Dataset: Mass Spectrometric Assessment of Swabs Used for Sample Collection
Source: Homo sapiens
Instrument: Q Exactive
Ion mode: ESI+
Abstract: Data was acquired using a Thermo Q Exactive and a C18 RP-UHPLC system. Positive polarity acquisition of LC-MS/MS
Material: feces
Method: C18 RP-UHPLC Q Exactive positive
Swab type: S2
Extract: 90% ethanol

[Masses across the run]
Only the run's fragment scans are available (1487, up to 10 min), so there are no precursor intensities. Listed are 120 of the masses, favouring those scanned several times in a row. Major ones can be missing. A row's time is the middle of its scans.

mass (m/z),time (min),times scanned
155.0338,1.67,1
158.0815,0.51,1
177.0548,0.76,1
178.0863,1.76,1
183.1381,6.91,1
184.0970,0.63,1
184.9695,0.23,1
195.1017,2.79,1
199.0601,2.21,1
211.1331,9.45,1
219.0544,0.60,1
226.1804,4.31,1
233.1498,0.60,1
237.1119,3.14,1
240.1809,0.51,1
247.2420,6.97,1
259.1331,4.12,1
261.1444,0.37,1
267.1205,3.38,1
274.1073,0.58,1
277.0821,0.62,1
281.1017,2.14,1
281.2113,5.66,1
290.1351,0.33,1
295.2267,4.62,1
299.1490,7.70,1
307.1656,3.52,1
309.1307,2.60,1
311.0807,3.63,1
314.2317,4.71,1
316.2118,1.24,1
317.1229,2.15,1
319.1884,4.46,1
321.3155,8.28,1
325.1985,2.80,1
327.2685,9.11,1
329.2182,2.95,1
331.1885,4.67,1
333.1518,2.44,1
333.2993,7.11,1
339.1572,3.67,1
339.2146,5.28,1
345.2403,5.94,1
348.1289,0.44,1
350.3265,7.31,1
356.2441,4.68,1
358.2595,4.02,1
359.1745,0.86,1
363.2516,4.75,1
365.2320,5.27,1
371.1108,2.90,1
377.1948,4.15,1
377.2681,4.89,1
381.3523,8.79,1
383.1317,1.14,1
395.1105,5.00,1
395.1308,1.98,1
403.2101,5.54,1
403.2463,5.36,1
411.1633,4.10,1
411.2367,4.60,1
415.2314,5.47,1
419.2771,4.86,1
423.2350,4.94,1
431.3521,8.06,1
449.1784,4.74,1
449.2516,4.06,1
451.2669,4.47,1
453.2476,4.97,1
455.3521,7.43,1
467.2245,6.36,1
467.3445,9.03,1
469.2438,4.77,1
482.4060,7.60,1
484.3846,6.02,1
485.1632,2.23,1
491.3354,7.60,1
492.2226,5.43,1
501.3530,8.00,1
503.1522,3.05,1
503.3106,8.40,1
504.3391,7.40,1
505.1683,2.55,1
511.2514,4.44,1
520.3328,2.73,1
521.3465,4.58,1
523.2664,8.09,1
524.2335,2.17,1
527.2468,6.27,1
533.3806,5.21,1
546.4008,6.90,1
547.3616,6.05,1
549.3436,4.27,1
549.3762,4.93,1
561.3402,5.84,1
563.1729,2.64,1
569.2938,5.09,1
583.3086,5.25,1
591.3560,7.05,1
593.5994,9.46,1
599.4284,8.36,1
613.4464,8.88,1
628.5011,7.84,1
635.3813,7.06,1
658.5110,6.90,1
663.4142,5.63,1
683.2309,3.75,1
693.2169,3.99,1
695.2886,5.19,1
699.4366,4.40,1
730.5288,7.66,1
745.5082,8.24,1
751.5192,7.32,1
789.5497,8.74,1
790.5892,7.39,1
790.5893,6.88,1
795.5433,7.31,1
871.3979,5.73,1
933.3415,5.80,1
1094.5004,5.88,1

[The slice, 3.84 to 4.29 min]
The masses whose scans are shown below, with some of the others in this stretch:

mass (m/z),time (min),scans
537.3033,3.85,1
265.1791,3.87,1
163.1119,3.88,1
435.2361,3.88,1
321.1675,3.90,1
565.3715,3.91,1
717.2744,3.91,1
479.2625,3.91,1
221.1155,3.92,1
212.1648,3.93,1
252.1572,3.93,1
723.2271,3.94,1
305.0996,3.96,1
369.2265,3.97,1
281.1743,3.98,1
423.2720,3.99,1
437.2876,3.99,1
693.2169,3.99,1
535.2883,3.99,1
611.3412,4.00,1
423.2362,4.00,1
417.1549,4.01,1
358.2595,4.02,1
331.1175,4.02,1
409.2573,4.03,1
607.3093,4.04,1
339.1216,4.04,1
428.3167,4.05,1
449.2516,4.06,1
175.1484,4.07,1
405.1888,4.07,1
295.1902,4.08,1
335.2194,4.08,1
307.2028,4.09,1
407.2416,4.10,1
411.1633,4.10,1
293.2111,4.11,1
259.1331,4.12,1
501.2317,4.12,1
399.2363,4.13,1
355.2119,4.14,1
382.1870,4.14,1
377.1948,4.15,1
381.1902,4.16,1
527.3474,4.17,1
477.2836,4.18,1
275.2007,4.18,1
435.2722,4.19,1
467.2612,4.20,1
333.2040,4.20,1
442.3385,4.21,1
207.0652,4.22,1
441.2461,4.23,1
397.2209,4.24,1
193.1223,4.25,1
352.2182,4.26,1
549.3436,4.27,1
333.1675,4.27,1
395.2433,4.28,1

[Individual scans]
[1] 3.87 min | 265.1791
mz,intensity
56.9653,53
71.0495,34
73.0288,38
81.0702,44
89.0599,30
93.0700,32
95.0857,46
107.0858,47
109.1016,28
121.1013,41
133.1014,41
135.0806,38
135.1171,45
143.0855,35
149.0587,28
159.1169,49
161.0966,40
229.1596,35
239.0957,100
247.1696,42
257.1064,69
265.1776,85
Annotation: C16H25O3+; most likely C16H24O3 as [M+H]+. No structure assigned.
Annotated peaks:
  71.0495 C4H7O+
  73.0288 C3H5O2+
  81.0702 C6H9+
  93.0700 C7H9+
  95.0857 C7H11+
  107.0858 C8H11+
  109.1016 C8H13+
  121.1013 C9H13+
  133.1014 C10H13+
  135.0806 C9H11O+
  135.1171 C10H15+
  143.0855 C11H11+
  159.1169 C12H15+
  161.0966 C11H13O+
  229.1596 C16H21O+ (loss of 2 H2O)
  247.1696 C16H23O2+ (loss of H2O)
  265.1776 C16H25O3+ precursor

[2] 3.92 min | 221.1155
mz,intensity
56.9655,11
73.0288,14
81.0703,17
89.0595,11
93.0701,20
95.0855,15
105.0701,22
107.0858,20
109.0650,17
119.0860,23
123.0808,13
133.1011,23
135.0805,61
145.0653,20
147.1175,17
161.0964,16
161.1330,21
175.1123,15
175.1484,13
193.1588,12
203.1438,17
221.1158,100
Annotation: Ion formula probably C11H18NaO3+. This spectrum alone may not be enough to confirm it.
Annotated peaks:
  73.0288 C3H5O2+
  81.0703 C6H9+
  93.0701 C7H9+
  95.0855 C7H11+
  105.0701 C8H9+
  107.0858 C8H11+
  109.0650 C7H9O+
  119.0860 C9H11+
  123.0808 C8H11O+ (loss of C3H7NaO2)
  133.1011 C10H13+
  135.0805 C9H11O+
  147.1175 C11H15+
  161.0964 C11H13O+
  221.1158 C11H18NaO3+ precursor

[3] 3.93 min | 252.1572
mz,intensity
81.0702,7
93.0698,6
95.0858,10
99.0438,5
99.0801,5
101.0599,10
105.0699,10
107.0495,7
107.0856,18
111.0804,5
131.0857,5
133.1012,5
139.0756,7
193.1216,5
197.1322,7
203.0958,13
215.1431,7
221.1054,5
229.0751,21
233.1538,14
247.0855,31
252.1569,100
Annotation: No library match. No confident formula. Fragments with one fitting formula: 111.0804 C7H11O+, 101.0599 C5H9O2+, 95.0858 C7H11+, 81.0702 C6H9+.

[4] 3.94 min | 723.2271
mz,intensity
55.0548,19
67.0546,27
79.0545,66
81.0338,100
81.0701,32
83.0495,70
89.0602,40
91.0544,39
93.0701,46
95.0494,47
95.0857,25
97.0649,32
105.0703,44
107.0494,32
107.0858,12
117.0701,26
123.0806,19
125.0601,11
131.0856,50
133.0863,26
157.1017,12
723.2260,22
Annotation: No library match. Ranked ion formulas (unconfirmed): C37H39O15+, score 0.47. Fragments with one fitting formula: 157.1017 C12H13+, 133.0863 C6H13O3+, 131.0856 C10H11+, 125.0601 C7H9O2+, 123.0806 C8H11O+, 117.0701 C9H9+, 107.0858 C8H11+, 107.0494 C7H7O+, 105.0703 C8H9+, 97.0649 C6H9O+, 95.0857 C7H11+, 95.0494 C6H7O+, 93.0701 C7H9+, 91.0544 C7H7+, 89.0602 C4H9O2+, 83.0495 C5H7O+, 81.0701 C6H9+, 81.0338 C5H5O+, 79.0545 C6H7+, 67.0546 C5H7+, 55.0548 C4H7+.

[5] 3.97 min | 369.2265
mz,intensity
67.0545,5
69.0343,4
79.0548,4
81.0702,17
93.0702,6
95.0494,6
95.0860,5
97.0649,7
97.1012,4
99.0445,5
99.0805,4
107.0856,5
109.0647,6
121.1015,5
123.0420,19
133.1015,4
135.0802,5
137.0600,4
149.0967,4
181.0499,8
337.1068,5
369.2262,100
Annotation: Ion formula probably C20H33O6+. Another ion of the same compound would help confirm this.
Annotated peaks:
  67.0545 C5H7+
  69.0343 C4H5O+
  79.0548 C6H7+
  81.0702 C6H9+
  93.0702 C7H9+
  95.0494 C6H7O+
  95.0860 C7H11+
  97.0649 C6H9O+
  97.1012 C7H13+
  99.0445 C5H7O2+
  99.0805 C6H11O+
  107.0856 C8H11+
  109.0647 C7H9O+
  121.1015 C9H13+
  133.1015 C10H13+
  135.0802 C9H11O+
  137.0600 C8H9O2+
  149.0967 C10H13O+
  181.0499 C9H9O4+
  369.2262 C20H33O6+ precursor

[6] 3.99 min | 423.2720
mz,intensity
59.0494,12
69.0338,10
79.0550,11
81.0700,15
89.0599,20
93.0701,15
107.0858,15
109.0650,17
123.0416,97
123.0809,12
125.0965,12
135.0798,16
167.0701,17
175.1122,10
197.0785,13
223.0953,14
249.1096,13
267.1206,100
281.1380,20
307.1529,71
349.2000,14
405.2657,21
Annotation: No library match. No confident formula. Fragments with one fitting formula: 125.0965 C8H13O+, 123.0809 C8H11O+, 109.0650 C7H9O+, 107.0858 C8H11+, 93.0701 C7H9+, 89.0599 C4H9O2+, 81.0700 C6H9+, 79.0550 C6H7+, 69.0338 C4H5O+, 59.0494 C3H7O+.

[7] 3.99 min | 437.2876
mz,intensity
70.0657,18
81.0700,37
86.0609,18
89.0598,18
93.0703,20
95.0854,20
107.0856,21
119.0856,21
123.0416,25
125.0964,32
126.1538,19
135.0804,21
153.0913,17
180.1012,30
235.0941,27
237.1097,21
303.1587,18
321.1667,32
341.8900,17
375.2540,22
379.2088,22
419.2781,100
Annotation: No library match. No confident formula. Precursor loses H2O to 419.2781. Fragments with one fitting formula: 125.0964 C8H13O+, 119.0856 C9H11+, 107.0856 C8H11+, 95.0854 C7H11+, 93.0703 C7H9+, 89.0598 C4H9O2+, 86.0609 C4H8NO+, 81.0700 C6H9+, 70.0657 C4H8N+.

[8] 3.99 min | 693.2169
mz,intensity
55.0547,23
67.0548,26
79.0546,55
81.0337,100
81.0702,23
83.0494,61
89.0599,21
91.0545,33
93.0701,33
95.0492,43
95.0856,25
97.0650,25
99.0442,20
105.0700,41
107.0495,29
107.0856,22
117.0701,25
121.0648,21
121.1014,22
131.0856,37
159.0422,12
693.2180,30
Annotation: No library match. Ranked ion formulas (unconfirmed): C36H37O14+, score 0.58. Top candidate: [M+H]+ of C36H36O14. Under C36H37O14+: assigned product ions: 131.0856 C10H11+, 121.1014 C9H13+, 121.0648 C8H9O+, 117.0701 C9H9+, 107.0856 C8H11+, 107.0495 C7H7O+, 105.0700 C8H9+, 99.0442 C5H7O2+, 97.0650 C6H9O+, 95.0856 C7H11+, 95.0492 C6H7O+, 93.0701 C7H9+, 91.0545 C7H7+, 89.0599 C4H9O2+, 83.0494 C5H7O+, 81.0702 C6H9+, 81.0337 C5H5O+, 79.0546 C6H7+, 67.0548 C5H7+, 55.0547 C4H7+.

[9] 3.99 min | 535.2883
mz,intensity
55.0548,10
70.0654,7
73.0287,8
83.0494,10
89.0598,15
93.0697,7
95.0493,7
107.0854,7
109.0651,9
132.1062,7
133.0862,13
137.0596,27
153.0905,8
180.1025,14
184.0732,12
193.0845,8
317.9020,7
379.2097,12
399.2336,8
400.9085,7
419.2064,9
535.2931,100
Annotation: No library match. No confident formula. Fragments with one fitting formula: 133.0862 C6H13O3+, 109.0651 C7H9O+, 107.0854 C8H11+, 95.0493 C6H7O+, 93.0697 C7H9+, 89.0598 C4H9O2+, 83.0494 C5H7O+, 73.0287 C3H5O2+, 70.0654 C4H8N+, 55.0548 C4H7+.

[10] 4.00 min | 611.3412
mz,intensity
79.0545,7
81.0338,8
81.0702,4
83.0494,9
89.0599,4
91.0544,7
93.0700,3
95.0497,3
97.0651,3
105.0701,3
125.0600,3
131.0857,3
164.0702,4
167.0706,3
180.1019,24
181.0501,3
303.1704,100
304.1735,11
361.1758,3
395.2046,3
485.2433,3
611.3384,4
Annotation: Ion formula probably C33H47N4O7+. This scan alone may not settle the call.
Annotated peaks:
  79.0545 C6H7+
  81.0338 C5H5O+
  83.0494 C5H7O+
  91.0544 C7H7+
  180.1019 C10H14NO2+
  303.1704 C17H23N2O3+
  611.3384 C33H47N4O7+ precursor

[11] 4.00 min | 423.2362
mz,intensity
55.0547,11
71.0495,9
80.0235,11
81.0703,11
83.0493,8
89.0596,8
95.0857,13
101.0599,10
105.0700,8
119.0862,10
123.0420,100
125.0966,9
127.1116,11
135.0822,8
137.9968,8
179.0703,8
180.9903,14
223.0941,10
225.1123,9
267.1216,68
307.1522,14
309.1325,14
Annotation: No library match. Ranked ion formulas (unconfirmed): C21H36NaO7+, score 0.12. Fragments with one fitting formula: 125.0966 C8H13O+, 119.0862 C9H11+, 105.0700 C8H9+, 101.0599 C5H9O2+, 95.0857 C7H11+, 89.0596 C4H9O2+, 83.0493 C5H7O+, 81.0703 C6H9+, 71.0495 C4H7O+, 55.0547 C4H7+.

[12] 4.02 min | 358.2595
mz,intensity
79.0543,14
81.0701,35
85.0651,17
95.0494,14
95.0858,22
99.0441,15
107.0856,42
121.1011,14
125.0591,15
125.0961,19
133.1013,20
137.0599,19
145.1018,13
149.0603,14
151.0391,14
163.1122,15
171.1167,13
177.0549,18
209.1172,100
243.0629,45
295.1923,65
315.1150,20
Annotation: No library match. No confident formula. Fragments with one fitting formula: 145.1018 C11H13+, 133.1013 C10H13+, 121.1011 C9H13+, 107.0856 C8H11+, 99.0441 C5H7O2+, 95.0858 C7H11+, 95.0494 C6H7O+, 85.0651 C5H9O+, 81.0701 C6H9+, 79.0543 C6H7+.

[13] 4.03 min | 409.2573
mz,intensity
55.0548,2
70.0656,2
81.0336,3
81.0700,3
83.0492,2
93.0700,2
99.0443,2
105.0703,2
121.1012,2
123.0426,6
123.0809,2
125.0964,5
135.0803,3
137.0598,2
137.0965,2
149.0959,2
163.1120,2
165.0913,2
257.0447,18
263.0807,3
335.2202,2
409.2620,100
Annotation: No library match. No confident formula. Fragments with one fitting formula: 163.1120 C11H15O+, 137.0965 C9H13O+, 125.0964 C8H13O+, 123.0809 C8H11O+, 121.1012 C9H13+, 105.0703 C8H9+, 99.0443 C5H7O2+, 93.0700 C7H9+, 83.0492 C5H7O+, 81.0700 C6H9+, 81.0336 C5H5O+, 70.0656 C4H8N+, 55.0548 C4H7+.

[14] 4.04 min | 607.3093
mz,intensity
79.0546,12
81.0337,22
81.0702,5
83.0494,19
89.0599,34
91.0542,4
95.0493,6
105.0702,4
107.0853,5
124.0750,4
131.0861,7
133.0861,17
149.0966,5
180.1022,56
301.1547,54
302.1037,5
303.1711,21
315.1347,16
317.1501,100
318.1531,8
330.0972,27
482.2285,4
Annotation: Ion formula probably C33H43N4O7+. This scan alone may not settle the call.
Annotated peaks:
  79.0546 C6H7+
  81.0337 C5H5O+
  81.0702 C6H9+
  83.0494 C5H7O+
  91.0542 C7H7+
  95.0493 C6H7O+
  105.0702 C8H9+
  107.0853 C8H11+
  124.0750 C7H10NO+
  131.0861 C10H11+
  149.0966 C10H13O+
  180.1022 C10H14NO2+
  301.1547 C17H21N2O3+
  302.1037 C16H16NO5+
  303.1711 C17H23N2O3+
  315.1347 C17H19N2O4+
  317.1501 C17H21N2O4+
  330.0972 C17H16NO6+

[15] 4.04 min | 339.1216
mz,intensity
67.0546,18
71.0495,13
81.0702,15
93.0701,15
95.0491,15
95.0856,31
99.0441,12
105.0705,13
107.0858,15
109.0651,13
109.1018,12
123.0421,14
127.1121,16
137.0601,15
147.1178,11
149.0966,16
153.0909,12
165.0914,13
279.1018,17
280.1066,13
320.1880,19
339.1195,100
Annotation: Ion formula probably C20H19O5+. This scan alone may not settle the call.
Annotated peaks:
  67.0546 C5H7+
  71.0495 C4H7O+
  81.0702 C6H9+
  93.0701 C7H9+
  95.0491 C6H7O+
  95.0856 C7H11+
  99.0441 C5H7O2+
  105.0705 C8H9+
  107.0858 C8H11+
  109.0651 C7H9O+
  109.1018 C8H13+
  137.0601 C8H9O2+
  149.0966 C10H13O+
  153.0909 C9H13O2+
  165.0914 C10H13O2+
  279.1018 C18H15O3+ (loss of C2H4O2)
  339.1195 C20H19O5+ precursor

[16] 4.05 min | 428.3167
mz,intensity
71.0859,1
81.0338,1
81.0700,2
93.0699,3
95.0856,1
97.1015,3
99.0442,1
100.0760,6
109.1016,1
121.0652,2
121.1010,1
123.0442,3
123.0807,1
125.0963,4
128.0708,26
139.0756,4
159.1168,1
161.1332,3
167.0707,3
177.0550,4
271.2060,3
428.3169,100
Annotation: Ion formula probably C27H42NO3+. This scan alone may not settle the call.
Annotated peaks:
  71.0859 C5H11+
  81.0338 C5H5O+
  81.0700 C6H9+
  93.0699 C7H9+
  95.0856 C7H11+
  97.1015 C7H13+
  99.0442 C5H7O2+
  100.0760 C5H10NO+
  109.1016 C8H13+
  121.0652 C8H9O+
  121.1010 C9H13+
  123.0442 C7H7O2+
  123.0807 C8H11O+
  125.0963 C8H13O+
  128.0708 C6H10NO2+
  139.0756 C8H11O2+
  159.1168 C12H15+
  161.1332 C12H17+
  167.0707 C9H11O3+
  177.0550 C10H9O3+
  271.2060 C19H27O+
  428.3169 C27H42NO3+ precursor

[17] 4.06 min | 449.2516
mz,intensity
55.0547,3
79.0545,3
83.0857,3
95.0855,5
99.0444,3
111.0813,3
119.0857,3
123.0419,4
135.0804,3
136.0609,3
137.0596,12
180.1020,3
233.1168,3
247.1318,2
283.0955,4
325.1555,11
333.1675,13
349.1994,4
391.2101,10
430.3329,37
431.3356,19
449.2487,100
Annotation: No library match. No confident formula. Fragments with one fitting formula: 119.0857 C9H11+, 111.0813 C7H11O+, 99.0444 C5H7O2+, 95.0855 C7H11+, 83.0857 C6H11+, 79.0545 C6H7+, 55.0547 C4H7+.

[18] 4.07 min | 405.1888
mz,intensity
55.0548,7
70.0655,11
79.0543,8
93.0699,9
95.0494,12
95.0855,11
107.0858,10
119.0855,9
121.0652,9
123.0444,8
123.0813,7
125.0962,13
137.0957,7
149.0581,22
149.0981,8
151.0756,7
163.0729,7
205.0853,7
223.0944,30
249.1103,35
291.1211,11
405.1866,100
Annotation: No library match. No confident formula. Fragments with one fitting formula: 125.0962 C8H13O+, 123.0813 C8H11O+, 123.0444 C7H7O2+, 121.0652 C8H9O+, 119.0855 C9H11+, 107.0858 C8H11+, 95.0855 C7H11+, 95.0494 C6H7O+, 93.0699 C7H9+, 79.0543 C6H7+, 70.0655 C4H8N+, 55.0548 C4H7+.

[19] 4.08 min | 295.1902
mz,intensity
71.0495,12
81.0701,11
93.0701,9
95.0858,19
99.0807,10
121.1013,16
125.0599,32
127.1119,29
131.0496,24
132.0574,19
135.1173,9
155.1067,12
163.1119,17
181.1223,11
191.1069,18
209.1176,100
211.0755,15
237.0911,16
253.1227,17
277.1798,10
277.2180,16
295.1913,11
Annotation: C17H27O4+; most likely C17H26O4 as [M+H]+. No structure assigned.
Annotated peaks:
  71.0495 C4H7O+
  81.0701 C6H9+
  93.0701 C7H9+
  95.0858 C7H11+
  99.0807 C6H11O+
  121.1013 C9H13+
  125.0599 C7H9O2+
  127.1119 C8H15O+
  131.0496 C9H7O+
  132.0574 C9H8O+•
  135.1173 C10H15+
  155.1067 C9H15O2+
  163.1119 C11H15O+
  181.1223 C11H17O2+
  191.1069 C12H15O2+
  209.1176 C12H17O3+ (loss of C5H10O)
  277.1798 C17H25O3+ (loss of H2O)
  295.1913 C17H27O4+ precursor

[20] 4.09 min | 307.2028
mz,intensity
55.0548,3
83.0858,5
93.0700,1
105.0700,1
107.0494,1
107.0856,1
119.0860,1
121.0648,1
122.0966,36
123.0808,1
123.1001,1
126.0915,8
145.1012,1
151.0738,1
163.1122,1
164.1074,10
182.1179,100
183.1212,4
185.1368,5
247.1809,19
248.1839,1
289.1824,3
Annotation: Ion formula probably C17H27N2O3+.
Annotated peaks:
  83.0858 C6H11+
  122.0966 C8H12N+
  126.0915 C7H12NO+
  164.1074 C10H14NO+
  182.1179 C10H16NO2+
  247.1809 C15H23N2O+ (loss of C2H4O2)

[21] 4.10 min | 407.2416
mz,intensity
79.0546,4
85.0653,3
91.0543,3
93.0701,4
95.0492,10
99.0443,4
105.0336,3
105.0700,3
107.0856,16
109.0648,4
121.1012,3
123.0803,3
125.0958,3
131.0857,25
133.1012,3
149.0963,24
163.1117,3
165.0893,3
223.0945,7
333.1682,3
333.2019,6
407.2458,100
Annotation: Ion formula probably C23H35O6+. This scan alone may not settle the call.
Annotated peaks:
  79.0546 C6H7+
  85.0653 C5H9O+
  91.0543 C7H7+
  93.0701 C7H9+
  95.0492 C6H7O+
  99.0443 C5H7O2+
  105.0336 C7H5O+
  105.0700 C8H9+
  107.0856 C8H11+
  109.0648 C7H9O+
  121.1012 C9H13+
  123.0803 C8H11O+
  125.0958 C8H13O+
  131.0857 C10H11+
  133.1012 C10H13+
  149.0963 C10H13O+
  163.1117 C11H15O+
  407.2458 C23H35O6+ precursor

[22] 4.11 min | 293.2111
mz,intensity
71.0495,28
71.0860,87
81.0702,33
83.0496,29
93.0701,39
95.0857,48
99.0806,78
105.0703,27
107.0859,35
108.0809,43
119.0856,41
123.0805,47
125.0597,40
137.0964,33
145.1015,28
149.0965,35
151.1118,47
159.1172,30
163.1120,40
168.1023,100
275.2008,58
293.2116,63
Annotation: The ion is C18H29O3+.
Annotated peaks:
  71.0495 C4H7O+
  71.0860 C5H11+
  81.0702 C6H9+
  83.0496 C5H7O+
  93.0701 C7H9+
  95.0857 C7H11+
  99.0806 C6H11O+
  105.0703 C8H9+
  107.0859 C8H11+
  119.0856 C9H11+
  123.0805 C8H11O+
  125.0597 C7H9O2+
  137.0964 C9H13O+
  145.1015 C11H13+
  149.0965 C10H13O+
  151.1118 C10H15O+
  159.1172 C12H15+
  163.1120 C11H15O+
  275.2008 C18H27O2+ (loss of H2O)
  293.2116 C18H29O3+ precursor

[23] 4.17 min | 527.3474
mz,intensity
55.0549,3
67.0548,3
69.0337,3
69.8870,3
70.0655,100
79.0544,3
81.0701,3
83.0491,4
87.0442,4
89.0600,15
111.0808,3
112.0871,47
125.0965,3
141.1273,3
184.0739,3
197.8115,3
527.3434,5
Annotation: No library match. No confident formula. Fragments with one fitting formula: 112.0871 C5H10N3+, 89.0600 C4H9O2+, 70.0655 C4H8N+.

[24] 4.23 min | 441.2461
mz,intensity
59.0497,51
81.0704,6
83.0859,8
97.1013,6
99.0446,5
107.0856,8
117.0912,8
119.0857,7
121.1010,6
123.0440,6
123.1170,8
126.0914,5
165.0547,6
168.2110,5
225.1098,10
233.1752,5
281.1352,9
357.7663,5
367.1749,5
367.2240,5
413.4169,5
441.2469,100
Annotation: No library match. Ranked ion formulas (unconfirmed): C21H38NaO8+, score 0.08. Fragments with one fitting formula: 126.0914 C7H12NO+, 123.1170 C9H15+, 121.1010 C9H13+, 119.0857 C9H11+, 117.0912 C6H13O2+, 107.0856 C8H11+, 99.0446 C5H7O2+, 97.1013 C7H13+, 83.0859 C6H11+, 81.0704 C6H9+, 59.0497 C3H7O+.

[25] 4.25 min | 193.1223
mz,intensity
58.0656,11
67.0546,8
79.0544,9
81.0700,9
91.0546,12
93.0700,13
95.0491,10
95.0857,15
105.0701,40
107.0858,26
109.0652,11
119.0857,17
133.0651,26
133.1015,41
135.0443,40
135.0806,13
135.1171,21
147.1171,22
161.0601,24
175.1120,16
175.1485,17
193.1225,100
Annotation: Tentatively Jasmonic acid, CCC=CCC1C(=O)CCC1CC(=O)O or a related isomer (C12H18O3, [M+H-H2O]+).
Annotated peaks:
  67.0546 C5H7+
  79.0544 C6H7+
  81.0700 C6H9+
  91.0546 C7H7+
  93.0700 C7H9+
  95.0491 C6H7O+ (loss of C6H10O)
  95.0857 C7H11+ (loss of C5H6O2)
  105.0701 C8H9+ (loss of C4H8O2)
  107.0858 C8H11+ (loss of C4H6O2)
  109.0652 C7H9O+ (loss of C5H8O)
  119.0857 C9H11+ (loss of C3H6O2)
  133.0651 C9H9O+ (loss of C3H8O)
  133.1015 C10H13+ (loss of C2H4O2)
  135.0443 C8H7O2+ (loss of C4H10)
  135.0806 C9H11O+ (loss of C3H6O)
  135.1171 C10H15+ (loss of C2H2O2)
  147.1171 C11H15+ (loss of CH2O2)
  175.1120 C12H15O+ (loss of H2O)
  193.1225 C12H17O2+ precursor
Possible structures for C12H18O3 [M+H-H2O]+ (probability):
  Jasmonic acid, CCC=CCC1C(=O)CCC1CC(=O)O 14%
  not listed 86%

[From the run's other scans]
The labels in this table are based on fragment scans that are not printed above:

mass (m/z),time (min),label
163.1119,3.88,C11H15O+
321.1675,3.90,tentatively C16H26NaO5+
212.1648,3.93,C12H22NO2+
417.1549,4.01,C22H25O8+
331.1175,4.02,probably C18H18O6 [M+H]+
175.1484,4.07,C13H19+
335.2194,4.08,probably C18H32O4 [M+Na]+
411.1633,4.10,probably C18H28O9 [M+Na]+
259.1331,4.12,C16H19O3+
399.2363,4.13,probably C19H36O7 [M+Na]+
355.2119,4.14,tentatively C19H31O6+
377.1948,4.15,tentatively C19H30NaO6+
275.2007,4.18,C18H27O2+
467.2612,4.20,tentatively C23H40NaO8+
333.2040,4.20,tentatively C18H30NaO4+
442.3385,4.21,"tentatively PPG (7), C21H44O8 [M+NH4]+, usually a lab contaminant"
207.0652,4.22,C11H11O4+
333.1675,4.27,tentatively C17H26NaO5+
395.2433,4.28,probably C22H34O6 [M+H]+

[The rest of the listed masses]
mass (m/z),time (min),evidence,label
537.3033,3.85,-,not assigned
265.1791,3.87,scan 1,probably C16H24O3 [M+H]+
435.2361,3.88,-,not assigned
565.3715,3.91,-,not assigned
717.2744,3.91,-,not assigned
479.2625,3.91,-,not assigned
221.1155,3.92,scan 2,tentatively C11H18NaO3+
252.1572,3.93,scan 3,not assigned
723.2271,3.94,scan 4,not assigned
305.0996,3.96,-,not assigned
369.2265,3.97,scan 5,tentatively C20H33O6+
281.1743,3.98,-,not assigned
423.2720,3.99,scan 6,not assigned
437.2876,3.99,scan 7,not assigned
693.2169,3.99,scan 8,not assigned
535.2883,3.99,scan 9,not assigned
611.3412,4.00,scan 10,tentatively C33H47N4O7+
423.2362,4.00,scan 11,not assigned
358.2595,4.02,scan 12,not assigned
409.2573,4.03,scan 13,not assigned
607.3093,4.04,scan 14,tentatively C33H43N4O7+
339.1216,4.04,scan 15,tentatively C20H19O5+
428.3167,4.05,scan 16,tentatively C27H42NO3+
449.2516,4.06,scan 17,not assigned
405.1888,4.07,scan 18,not assigned
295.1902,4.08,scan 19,probably C17H26O4 [M+H]+
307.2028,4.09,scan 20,tentatively C17H27N2O3+
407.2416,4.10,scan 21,tentatively C23H35O6+
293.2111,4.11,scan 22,C18H29O3+
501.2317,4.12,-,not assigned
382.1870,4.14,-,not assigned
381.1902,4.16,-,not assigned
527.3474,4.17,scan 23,not assigned
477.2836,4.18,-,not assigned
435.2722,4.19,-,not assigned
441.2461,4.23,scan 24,not assigned
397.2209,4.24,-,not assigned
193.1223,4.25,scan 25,"tentatively Jasmonic acid or an isomer, C12H18O3 [M+H-H2O]+"
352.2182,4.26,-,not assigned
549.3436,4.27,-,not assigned